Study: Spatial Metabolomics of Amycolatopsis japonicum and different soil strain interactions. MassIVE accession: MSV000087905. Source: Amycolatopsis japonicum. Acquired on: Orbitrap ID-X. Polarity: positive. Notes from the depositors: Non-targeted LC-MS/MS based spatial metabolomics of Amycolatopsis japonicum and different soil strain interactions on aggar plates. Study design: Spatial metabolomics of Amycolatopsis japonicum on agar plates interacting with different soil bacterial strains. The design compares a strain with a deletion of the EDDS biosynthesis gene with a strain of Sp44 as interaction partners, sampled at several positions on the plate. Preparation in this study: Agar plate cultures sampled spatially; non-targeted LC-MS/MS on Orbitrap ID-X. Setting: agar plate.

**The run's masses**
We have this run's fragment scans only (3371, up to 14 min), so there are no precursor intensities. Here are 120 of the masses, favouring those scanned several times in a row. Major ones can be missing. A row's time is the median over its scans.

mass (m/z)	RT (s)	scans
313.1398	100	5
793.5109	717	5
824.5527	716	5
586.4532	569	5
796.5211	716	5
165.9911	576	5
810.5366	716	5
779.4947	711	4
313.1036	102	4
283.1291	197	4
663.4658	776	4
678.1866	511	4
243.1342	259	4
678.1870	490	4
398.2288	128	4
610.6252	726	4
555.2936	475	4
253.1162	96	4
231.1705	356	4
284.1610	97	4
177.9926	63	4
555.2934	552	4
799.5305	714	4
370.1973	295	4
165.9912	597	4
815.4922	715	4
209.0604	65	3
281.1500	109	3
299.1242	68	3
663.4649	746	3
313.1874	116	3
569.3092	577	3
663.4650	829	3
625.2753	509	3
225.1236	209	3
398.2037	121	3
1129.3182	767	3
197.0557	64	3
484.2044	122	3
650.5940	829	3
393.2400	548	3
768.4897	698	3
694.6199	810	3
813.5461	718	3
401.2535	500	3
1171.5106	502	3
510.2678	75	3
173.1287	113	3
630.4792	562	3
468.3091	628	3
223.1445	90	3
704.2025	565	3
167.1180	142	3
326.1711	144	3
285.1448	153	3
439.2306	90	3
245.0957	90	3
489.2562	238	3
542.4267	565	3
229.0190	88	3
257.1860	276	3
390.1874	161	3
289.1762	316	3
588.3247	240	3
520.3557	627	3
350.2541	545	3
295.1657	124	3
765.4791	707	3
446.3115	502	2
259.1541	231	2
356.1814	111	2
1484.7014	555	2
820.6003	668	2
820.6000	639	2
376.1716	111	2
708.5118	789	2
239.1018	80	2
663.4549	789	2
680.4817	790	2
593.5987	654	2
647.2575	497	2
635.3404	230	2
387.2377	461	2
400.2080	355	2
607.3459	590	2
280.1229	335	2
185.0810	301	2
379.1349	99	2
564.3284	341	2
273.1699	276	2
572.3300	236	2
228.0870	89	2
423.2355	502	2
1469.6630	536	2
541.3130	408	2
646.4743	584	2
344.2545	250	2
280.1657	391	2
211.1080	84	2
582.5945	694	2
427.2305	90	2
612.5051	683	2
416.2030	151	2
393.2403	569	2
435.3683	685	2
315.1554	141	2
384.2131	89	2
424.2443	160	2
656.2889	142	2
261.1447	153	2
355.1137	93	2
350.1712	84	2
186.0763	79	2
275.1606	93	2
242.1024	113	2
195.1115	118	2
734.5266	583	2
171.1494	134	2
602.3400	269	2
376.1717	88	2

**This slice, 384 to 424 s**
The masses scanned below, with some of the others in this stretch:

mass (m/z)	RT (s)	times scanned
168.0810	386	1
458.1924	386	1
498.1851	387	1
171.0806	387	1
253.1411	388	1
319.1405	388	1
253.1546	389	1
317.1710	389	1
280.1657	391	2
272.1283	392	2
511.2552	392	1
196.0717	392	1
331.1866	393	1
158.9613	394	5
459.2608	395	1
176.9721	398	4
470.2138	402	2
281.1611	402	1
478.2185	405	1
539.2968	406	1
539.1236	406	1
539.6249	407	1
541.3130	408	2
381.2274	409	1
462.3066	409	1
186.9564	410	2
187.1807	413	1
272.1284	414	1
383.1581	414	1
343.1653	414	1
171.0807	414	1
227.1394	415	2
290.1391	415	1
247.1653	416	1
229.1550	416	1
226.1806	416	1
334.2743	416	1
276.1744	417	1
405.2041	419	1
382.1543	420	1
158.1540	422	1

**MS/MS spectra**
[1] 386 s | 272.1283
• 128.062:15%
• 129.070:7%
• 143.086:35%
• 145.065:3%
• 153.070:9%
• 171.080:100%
Composition C16H18NO3+; not identified further. Estimated probability 1.00.
Annotated peaks: 128.062 C10H8+• | 129.070 C10H9+ | 143.086 C11H11+ | 153.070 C12H9+ | 171.080 C12H11O+

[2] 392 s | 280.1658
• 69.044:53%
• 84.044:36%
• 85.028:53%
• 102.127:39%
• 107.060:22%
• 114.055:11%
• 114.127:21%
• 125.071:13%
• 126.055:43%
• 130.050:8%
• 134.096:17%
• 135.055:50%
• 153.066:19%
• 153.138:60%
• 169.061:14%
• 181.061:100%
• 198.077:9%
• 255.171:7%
Ion C14H22N3O3+, likely [M+H]+ of C14H21N3O3; structure open. Estimated probability 0.82.
Annotated peaks: 69.044 C3H5N2+ | 84.044 C4H6NO+ | 85.028 C4H5O2+ | 102.127 C6H16N+ | 107.060 C6H7N2+ | 114.055 C5H8NO2+ | 114.127 C7H16N+ | 125.071 C6H9N2O+ | 126.055 C6H8NO2+ | 130.050 C5H8NO3+ | 134.096 C9H12N+ | 135.055 C7H7N2O+ | 153.066 C7H9N2O2+ | 153.138 C9H17N2+ | 169.061 C7H9N2O3+ | 181.061 C8H9N2O3+ (loss of C6H13N)

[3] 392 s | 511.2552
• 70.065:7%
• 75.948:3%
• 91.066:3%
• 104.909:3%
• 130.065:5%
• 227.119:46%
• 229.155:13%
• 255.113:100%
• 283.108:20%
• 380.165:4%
Ion C27H35N4O6+, likely [M+H]+ of C27H34N4O6; structure open. Estimated probability 0.95.
Annotated peaks: 70.065 C4H8N+ | 130.065 C9H8N+ | 227.119 C14H15N2O+ | 229.155 C11H21N2O3+ | 255.113 C15H15N2O2+ | 283.108 C16H15N2O3+ | 380.165 C26H22NO2+

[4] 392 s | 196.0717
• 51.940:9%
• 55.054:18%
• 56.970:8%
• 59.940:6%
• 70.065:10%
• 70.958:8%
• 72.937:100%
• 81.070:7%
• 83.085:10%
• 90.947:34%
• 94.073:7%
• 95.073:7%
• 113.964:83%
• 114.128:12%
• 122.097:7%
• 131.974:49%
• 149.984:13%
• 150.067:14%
Best ion formula, uncertain: C8H10N3O3+. May be an in-source fragment. Some main peaks are unassigned, so the spectrum may be mixed.

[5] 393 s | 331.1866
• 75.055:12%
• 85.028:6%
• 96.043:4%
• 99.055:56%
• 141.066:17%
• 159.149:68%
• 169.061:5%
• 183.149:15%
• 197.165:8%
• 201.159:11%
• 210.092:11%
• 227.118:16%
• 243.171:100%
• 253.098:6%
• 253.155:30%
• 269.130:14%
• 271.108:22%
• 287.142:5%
Best ion formula, uncertain: C15H27N2O6+. Estimated probability 0.64.
Annotated peaks: 75.055 C2H7N2O+ | 85.028 C4H5O2+ | 96.043 C5H6NO+ | 99.055 C4H7N2O+ | 141.066 C6H9N2O2+ | 159.149 C8H19N2O+ | 169.061 C7H9N2O3+ | 183.149 C10H19N2O+ | 197.165 C11H21N2O+ | 201.159 C10H21N2O2+ | 227.118 C14H15N2O+ | 243.171 C12H23N2O3+ (loss of C3H4O3) | 253.155 C13H21N2O3+ (loss of C2H6O3)

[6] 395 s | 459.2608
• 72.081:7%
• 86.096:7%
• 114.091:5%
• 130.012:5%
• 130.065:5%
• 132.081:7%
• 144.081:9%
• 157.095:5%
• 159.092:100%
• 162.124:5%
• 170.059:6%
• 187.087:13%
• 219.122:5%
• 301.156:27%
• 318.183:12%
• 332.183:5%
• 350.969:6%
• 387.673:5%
Ion C24H35N4O5+, likely [M+H]+ of C24H34N4O5; structure open. Estimated probability 0.72.
Annotated peaks: 72.081 C4H10N+ | 86.096 C5H12N+ | 114.091 C6H12NO+ | 130.065 C9H8N+ | 132.081 C9H10N+ | 144.081 C10H10N+ | 159.092 C10H11N2+ | 162.124 C6H16N3O2+ | 170.059 C11H8NO+ | 187.087 C11H11N2O+ | 219.122 C10H19O5+ | 318.183 C19H26O4+•

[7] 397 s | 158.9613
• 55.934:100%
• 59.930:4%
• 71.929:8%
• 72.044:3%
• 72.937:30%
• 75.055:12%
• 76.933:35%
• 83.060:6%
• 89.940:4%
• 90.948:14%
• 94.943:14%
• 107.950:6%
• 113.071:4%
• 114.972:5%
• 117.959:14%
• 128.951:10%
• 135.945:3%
Likely salt cluster ion. Estimated probability 0.80.

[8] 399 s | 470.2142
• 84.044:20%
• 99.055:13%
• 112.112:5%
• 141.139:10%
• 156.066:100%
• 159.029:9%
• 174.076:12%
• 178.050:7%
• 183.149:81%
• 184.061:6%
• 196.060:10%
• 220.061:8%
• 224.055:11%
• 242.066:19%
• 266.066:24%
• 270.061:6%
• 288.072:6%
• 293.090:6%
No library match. Ranked ion formulas (unconfirmed): C21H32N3O9+ 0.33. Low-mass fragments fit 159.029 C6H7O5+, 156.066 C7H10NO3+, 141.139 C8H17N2+, 112.112 C7H14N+, 99.055 C4H7N2O+, 84.044 C4H6NO+. Often a marker: 84.044 (glutamate or glutamine fragment); isomers are possible.

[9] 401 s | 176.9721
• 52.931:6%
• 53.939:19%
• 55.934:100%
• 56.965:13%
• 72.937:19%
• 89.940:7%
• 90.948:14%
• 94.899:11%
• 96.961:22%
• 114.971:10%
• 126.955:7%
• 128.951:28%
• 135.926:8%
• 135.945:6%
Likely inorganic or metal-containing ion. Estimated probability 0.80.

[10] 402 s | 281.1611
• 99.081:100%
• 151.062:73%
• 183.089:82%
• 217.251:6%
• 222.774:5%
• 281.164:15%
Ion C13H21N4O3+, likely [M+H]+ of C13H20N4O3; structure open. Estimated probability 0.71.
Annotated peaks: 99.081 C6H11O+ | 151.062 C8H9NO2+• | 183.089 C9H13NO3+•
Ranked candidates for C13H20N4O3 [M+H]+: CC(C)(C)CC(=O)NCc1noc(C2CCC(=O)N2)n1: 0.28 | other: 0.72

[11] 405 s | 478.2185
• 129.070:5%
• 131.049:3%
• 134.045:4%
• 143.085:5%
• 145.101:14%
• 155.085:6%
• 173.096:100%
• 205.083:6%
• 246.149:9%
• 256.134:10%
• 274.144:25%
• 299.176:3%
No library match. Ranked ion formulas (unconfirmed): C23H32N3O8+ 0.53. Top candidate: [M+H]+ of C23H31N3O8. If C23H32N3O8+: assigned ions: 274.144 C16H20NO3+, 256.134 C16H18NO2+, 246.149 C15H20NO2+, 205.083 C7H13N2O5+, 173.096 C12H13O+, 155.085 C12H11+, 145.101 C11H13+, 143.085 C11H11+, 134.045 C4H8NO4+, 129.070 C10H9+.

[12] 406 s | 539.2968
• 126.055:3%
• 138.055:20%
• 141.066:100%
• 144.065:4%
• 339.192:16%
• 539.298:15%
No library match. Ranked ion formulas (unconfirmed): C27H43N2O9+ 0.78. If C27H43N2O9+: fragment formulas: 339.192 C17H27N2O5+, 141.066 C6H9N2O2+, 138.055 C7H8NO2+.

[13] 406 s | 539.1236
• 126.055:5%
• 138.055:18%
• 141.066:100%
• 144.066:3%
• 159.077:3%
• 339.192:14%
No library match. Formula: undetermined. Low-mass fragments fit 141.066 C6H9N2O2+, 138.055 C7H8NO2+.

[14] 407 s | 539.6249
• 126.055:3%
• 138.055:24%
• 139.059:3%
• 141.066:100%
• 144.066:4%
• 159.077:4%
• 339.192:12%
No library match. Formula: undetermined. Low-mass fragments fit 141.066 C6H9N2O2+, 138.055 C7H8NO2+.

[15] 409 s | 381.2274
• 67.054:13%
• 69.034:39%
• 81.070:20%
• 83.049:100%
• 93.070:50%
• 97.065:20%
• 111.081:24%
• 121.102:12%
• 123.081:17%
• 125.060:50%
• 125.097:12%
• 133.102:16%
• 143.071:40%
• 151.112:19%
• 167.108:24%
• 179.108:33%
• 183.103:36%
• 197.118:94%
Composition C21H33O6+; not identified further. Estimated probability 0.99.
Annotated peaks: 67.054 C5H7+ | 69.034 C4H5O+ | 81.070 C6H9+ | 83.049 C5H7O+ | 93.070 C7H9+ | 97.065 C6H9O+ | 111.081 C7H11O+ | 121.102 C9H13+ | 123.081 C8H11O+ | 125.060 C7H9O2+ | 125.097 C8H13O+ | 143.071 C7H11O3+ | 151.112 C10H15O+

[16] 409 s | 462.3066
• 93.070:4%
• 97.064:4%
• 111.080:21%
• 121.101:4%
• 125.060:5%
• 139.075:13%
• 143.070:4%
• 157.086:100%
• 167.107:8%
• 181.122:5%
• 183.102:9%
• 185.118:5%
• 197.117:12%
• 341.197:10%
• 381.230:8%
Best ion formula, uncertain: C23H44NO8+. Estimated probability 0.51.
Annotated peaks: 93.070 C7H9+ | 111.080 C7H11O+ | 125.060 C7H9O2+ | 139.075 C8H11O2+ | 143.070 C7H11O3+ | 157.086 C8H13O3+ | 167.107 C10H15O2+ | 181.122 C11H17O2+ | 183.102 C10H15O3+ | 185.118 C10H17O3+ | 197.117 C11H17O3+

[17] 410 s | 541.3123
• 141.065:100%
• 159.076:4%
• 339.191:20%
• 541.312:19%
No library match. Ranked ion formulas (unconfirmed): C27H45N2O9+ 0.61. If C27H45N2O9+: assigned ions: 339.191 C17H27N2O5+, 141.065 C6H9N2O2+.

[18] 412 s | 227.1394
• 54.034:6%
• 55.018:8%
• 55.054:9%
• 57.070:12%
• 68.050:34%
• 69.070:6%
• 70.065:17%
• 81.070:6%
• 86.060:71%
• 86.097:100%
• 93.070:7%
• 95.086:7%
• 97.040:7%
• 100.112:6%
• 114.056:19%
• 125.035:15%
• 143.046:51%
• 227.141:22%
[M+H]+ of C11H18N2O3; a weak lead is cyclo(L-Leu-L-4-Hyp), CC(C)CC1NC(=O)C2CC(O)CN2C1=O or something close to it. Estimated probability 0.68. Likely class: Carboxylic acids and derivatives.
Annotated peaks: 54.034 C3H4N+ | 55.018 C3H3O+ | 55.054 C4H7+ | 57.070 C4H9+ | 68.050 C4H6N+ | 69.070 C5H9+ | 70.065 C4H8N+ | 81.070 C6H9+ | 86.060 C4H8NO+ | 86.097 C5H12N+ | 93.070 C7H9+ | 95.086 C7H11+ | 97.040 C4H5N2O+ | 100.112 C6H14N+ | 114.056 C5H8NO2+ | 125.035 C5H5N2O2+ | 227.141 C11H19N2O3+ (precursor)
Ranked candidates for C11H18N2O3 [M+H]+: cyclo(L-Leu-L-4-Hyp), CC(C)CC1NC(=O)C2CC(O)CN2C1=O: 0.41 | CC(C)CC1NC(=O)C2C(O)CCN2C1=O: 0.26 | CCC(C)C1NC(=O)C2C(O)CCN2C1=O: 0.05 | CCC(C)C1NC(=O)C2CCC(O)N2C1=O: 0.04 | CC(C)CC1N=C(O)C2CCC(O)N2C1=O: 0.03 | other: 0.21

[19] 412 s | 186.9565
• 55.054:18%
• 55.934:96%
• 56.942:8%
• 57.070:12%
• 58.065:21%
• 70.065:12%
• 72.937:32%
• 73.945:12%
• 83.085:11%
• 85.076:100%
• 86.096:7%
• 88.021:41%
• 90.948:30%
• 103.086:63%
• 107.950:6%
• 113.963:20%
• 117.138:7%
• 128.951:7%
Likely inorganic or metal-containing ion. Estimated probability 0.80.

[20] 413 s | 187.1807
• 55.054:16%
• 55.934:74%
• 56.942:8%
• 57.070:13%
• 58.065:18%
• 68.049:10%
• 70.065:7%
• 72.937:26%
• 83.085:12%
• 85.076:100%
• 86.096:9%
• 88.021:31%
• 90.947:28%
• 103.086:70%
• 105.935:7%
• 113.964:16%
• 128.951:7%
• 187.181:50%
Ion C10H23N2O+, likely [M+H]+ of C10H22N2O; structure open. Estimated probability 0.80.
Annotated peaks: 55.054 C4H7+ | 57.070 C4H9+ | 58.065 C3H8N+ | 68.049 C4H6N+ | 70.065 C4H8N+ | 83.085 C6H11+ | 85.076 C4H9N2+ | 86.096 C5H12N+ | 103.086 C4H11N2O+ (loss of C6H12) | 187.181 C10H23N2O+ (precursor)

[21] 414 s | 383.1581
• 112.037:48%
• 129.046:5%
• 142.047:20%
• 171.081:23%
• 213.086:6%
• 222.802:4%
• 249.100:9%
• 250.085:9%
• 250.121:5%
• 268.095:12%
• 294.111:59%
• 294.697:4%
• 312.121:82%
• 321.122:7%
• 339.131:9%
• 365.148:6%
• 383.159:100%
Best ion formula, uncertain: C16H24N5O4S+. The selected precursor is its M+1 isotope peak.

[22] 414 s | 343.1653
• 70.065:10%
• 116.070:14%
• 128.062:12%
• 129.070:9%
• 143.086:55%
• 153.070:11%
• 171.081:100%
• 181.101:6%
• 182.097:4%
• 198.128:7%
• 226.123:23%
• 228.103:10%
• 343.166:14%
Ion C19H23N2O4+, likely [M+H]+ of C19H22N2O4; structure open. Estimated probability 0.75.
Annotated peaks: 70.065 C4H8N+ | 116.070 C5H10NO2+ | 128.062 C10H8+• | 129.070 C10H9+ | 143.086 C11H11+ | 153.070 C12H9+ | 171.081 C12H11O+ | 181.101 C14H13+ | 182.097 C13H12N+ | 198.128 C14H16N+ | 226.123 C15H16NO+ | 228.103 C14H14NO2+ | 343.166 C19H23N2O4+ (precursor)

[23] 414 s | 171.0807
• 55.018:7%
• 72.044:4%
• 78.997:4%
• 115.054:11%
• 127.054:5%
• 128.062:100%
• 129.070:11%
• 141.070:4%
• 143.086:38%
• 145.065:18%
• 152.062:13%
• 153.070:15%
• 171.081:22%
Composition C12H11O+; not identified further. Estimated probability 1.00.
Annotated peaks: 55.018 C3H3O+ | 115.054 C9H7+ (loss of C3H4O) | 127.054 C10H7+ (loss of C2H4O) | 128.062 C10H8+• | 129.070 C10H9+ (loss of C2H2O) | 143.086 C11H11+ (loss of CO) | 145.065 C10H9O+ (loss of C2H2) | 152.062 C12H8+• | 153.070 C12H9+ (loss of H2O) | 171.081 C12H11O+ (precursor)

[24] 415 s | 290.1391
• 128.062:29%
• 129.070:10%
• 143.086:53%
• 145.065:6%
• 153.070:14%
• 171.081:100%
Composition C16H20NO4+; not identified further. Estimated probability 1.00.
Annotated peaks: 128.062 C10H8+• | 129.070 C10H9+ | 143.086 C11H11+ | 145.065 C10H9O+ | 153.070 C12H9+ | 171.081 C12H11O+

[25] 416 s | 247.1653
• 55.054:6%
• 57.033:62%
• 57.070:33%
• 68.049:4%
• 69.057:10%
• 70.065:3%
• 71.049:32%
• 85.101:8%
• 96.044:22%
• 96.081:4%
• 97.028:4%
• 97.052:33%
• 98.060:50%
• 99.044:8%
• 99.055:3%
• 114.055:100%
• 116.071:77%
Composition C11H23N2O4+; not identified further. Estimated probability 0.99.
Annotated peaks: 55.054 C4H7+ | 57.033 C3H5O+ | 57.070 C4H9+ | 68.049 C4H6N+ | 71.049 C4H7O+ | 85.101 C6H13+ | 96.044 C5H6NO+ | 98.060 C5H8NO+ | 99.044 C5H7O2+ | 114.055 C5H8NO2+ | 116.071 C5H10NO2+

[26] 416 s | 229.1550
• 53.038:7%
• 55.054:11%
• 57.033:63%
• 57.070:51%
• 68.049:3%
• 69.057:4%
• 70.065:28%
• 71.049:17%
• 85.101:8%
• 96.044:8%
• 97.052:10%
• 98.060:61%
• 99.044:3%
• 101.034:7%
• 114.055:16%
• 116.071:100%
Ion C11H21N2O3+, likely [M+H]+ of C11H20N2O3; structure open. Estimated probability 0.87.
Annotated peaks: 53.038 C4H5+ | 55.054 C4H7+ | 57.033 C3H5O+ | 57.070 C4H9+ | 70.065 C4H8N+ | 71.049 C4H7O+ | 85.101 C6H13+ | 96.044 C5H6NO+ | 98.060 C5H8NO+ | 101.034 C3H5N2O2+ | 114.055 C5H8NO2+ | 116.071 C5H10NO2+

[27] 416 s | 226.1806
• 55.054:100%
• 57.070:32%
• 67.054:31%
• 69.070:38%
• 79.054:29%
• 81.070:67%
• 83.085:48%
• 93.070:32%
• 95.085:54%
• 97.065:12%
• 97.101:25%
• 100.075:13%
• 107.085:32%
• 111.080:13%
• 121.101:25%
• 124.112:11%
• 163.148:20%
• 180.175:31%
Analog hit: FA 13:1;O2 | [M+H-H2O]+ | delta -0.9840 | +HN -O. That gives C13H24NO2+. Likely change: O replaced by NH (such as acid to amide). The link is tentative.
Annotated peaks: 55.054 C4H7+ | 57.070 C4H9+ | 67.054 C5H7+ | 69.070 C5H9+ | 79.054 C6H7+ | 81.070 C6H9+ | 83.085 C6H11+ | 93.070 C7H9+ | 95.085 C7H11+ | 97.065 C6H9O+ | 97.101 C7H13+ | 100.075 C5H10NO+ | 107.085 C8H11+ | 111.080 C7H11O+ | 121.101 C9H13+ | 124.112 C8H14N+ | 163.148 C12H19+ (loss of CH5NO2) | 180.175 C12H22N+ (loss of CH2O2)

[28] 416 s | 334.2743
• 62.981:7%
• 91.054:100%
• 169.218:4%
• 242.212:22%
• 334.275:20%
Composition C21H36NO2+; not identified further. Estimated probability 1.00.
Annotated peaks: 91.054 C7H7+ | 242.212 C14H28NO2+ (loss of C7H8) | 334.275 C21H36NO2+ (precursor)

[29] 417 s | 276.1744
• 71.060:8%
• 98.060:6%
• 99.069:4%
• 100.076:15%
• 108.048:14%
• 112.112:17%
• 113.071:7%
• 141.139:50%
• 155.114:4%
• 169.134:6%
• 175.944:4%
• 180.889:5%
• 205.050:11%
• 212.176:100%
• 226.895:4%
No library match. Formula: undetermined. Low-mass fragments fit 169.134 C9H17N2O+, 141.139 C8H17N2+, 113.071 C5H9N2O+, 112.112 C7H14N+, 100.076 C5H10NO+, 98.060 C5H8NO+, 71.060 C3H7N2+.

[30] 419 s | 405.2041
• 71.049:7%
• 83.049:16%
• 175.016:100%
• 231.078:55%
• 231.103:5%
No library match. Ranked ion formulas (unconfirmed): C24H30NaO4+ 0.15. Low-mass fragments fit 83.049 C5H7O+, 71.049 C4H7O+.

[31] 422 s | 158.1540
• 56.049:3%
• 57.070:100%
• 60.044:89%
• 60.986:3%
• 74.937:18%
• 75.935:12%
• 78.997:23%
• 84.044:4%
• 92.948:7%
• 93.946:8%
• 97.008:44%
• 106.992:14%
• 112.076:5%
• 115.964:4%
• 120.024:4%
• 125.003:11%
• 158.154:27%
Best ion formula, uncertain: C9H20NO+. Estimated probability 0.67.
Annotated peaks: 57.070 C4H9+ | 60.044 C2H6NO+ (loss of C7H14) | 158.154 C9H20NO+ (precursor)

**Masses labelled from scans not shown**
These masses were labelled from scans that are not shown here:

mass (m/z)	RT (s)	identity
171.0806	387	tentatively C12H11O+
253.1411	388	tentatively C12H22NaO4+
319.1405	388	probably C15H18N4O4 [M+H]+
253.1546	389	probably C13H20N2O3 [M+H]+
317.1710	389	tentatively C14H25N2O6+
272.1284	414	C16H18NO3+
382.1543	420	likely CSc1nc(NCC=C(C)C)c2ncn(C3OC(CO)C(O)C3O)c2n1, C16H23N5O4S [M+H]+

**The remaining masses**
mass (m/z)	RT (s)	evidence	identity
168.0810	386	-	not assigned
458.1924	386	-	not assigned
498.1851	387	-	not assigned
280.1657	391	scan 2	probably C14H21N3O3 [M+H]+
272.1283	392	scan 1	C16H18NO3+
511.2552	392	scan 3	probably C27H34N4O6 [M+H]+
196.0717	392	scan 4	tentatively C8H10N3O3+ (the spectrum may be mixed)
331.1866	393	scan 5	tentatively C15H27N2O6+
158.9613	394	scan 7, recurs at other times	probably a salt cluster ion (perhaps background, or a peak's tail)
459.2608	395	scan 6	probably C24H34N4O5 [M+H]+
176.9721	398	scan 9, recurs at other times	probably an inorganic or metal-containing ion (perhaps background, or a peak's tail)
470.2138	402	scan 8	not assigned
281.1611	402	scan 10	probably C13H20N4O3 [M+H]+
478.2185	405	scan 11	not assigned
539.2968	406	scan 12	not assigned
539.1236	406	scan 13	not assigned
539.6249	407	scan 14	not assigned
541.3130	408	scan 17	not assigned
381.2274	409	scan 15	C21H33O6+
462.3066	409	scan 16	tentatively C23H44NO8+
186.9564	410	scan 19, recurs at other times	probably an inorganic or metal-containing ion (perhaps background, or a peak's tail)
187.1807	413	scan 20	probably C10H22N2O [M+H]+
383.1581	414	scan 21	perhaps an isotope peak of C16H24N5O4S+
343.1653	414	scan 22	probably C19H22N2O4 [M+H]+
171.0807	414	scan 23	C12H11O+
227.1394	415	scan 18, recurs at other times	tentatively cyclo(L-Leu-L-4-Hyp) or an isomer, C11H18N2O3 [M+H]+ (perhaps background, or a peak's tail)
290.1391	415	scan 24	C16H20NO4+
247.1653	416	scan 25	C11H23N2O4+
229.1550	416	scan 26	probably C11H20N2O3 [M+H]+
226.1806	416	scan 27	C13H24NO2+
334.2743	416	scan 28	C21H36NO2+
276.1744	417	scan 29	not assigned
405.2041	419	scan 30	not assigned
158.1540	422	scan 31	tentatively C9H20NO+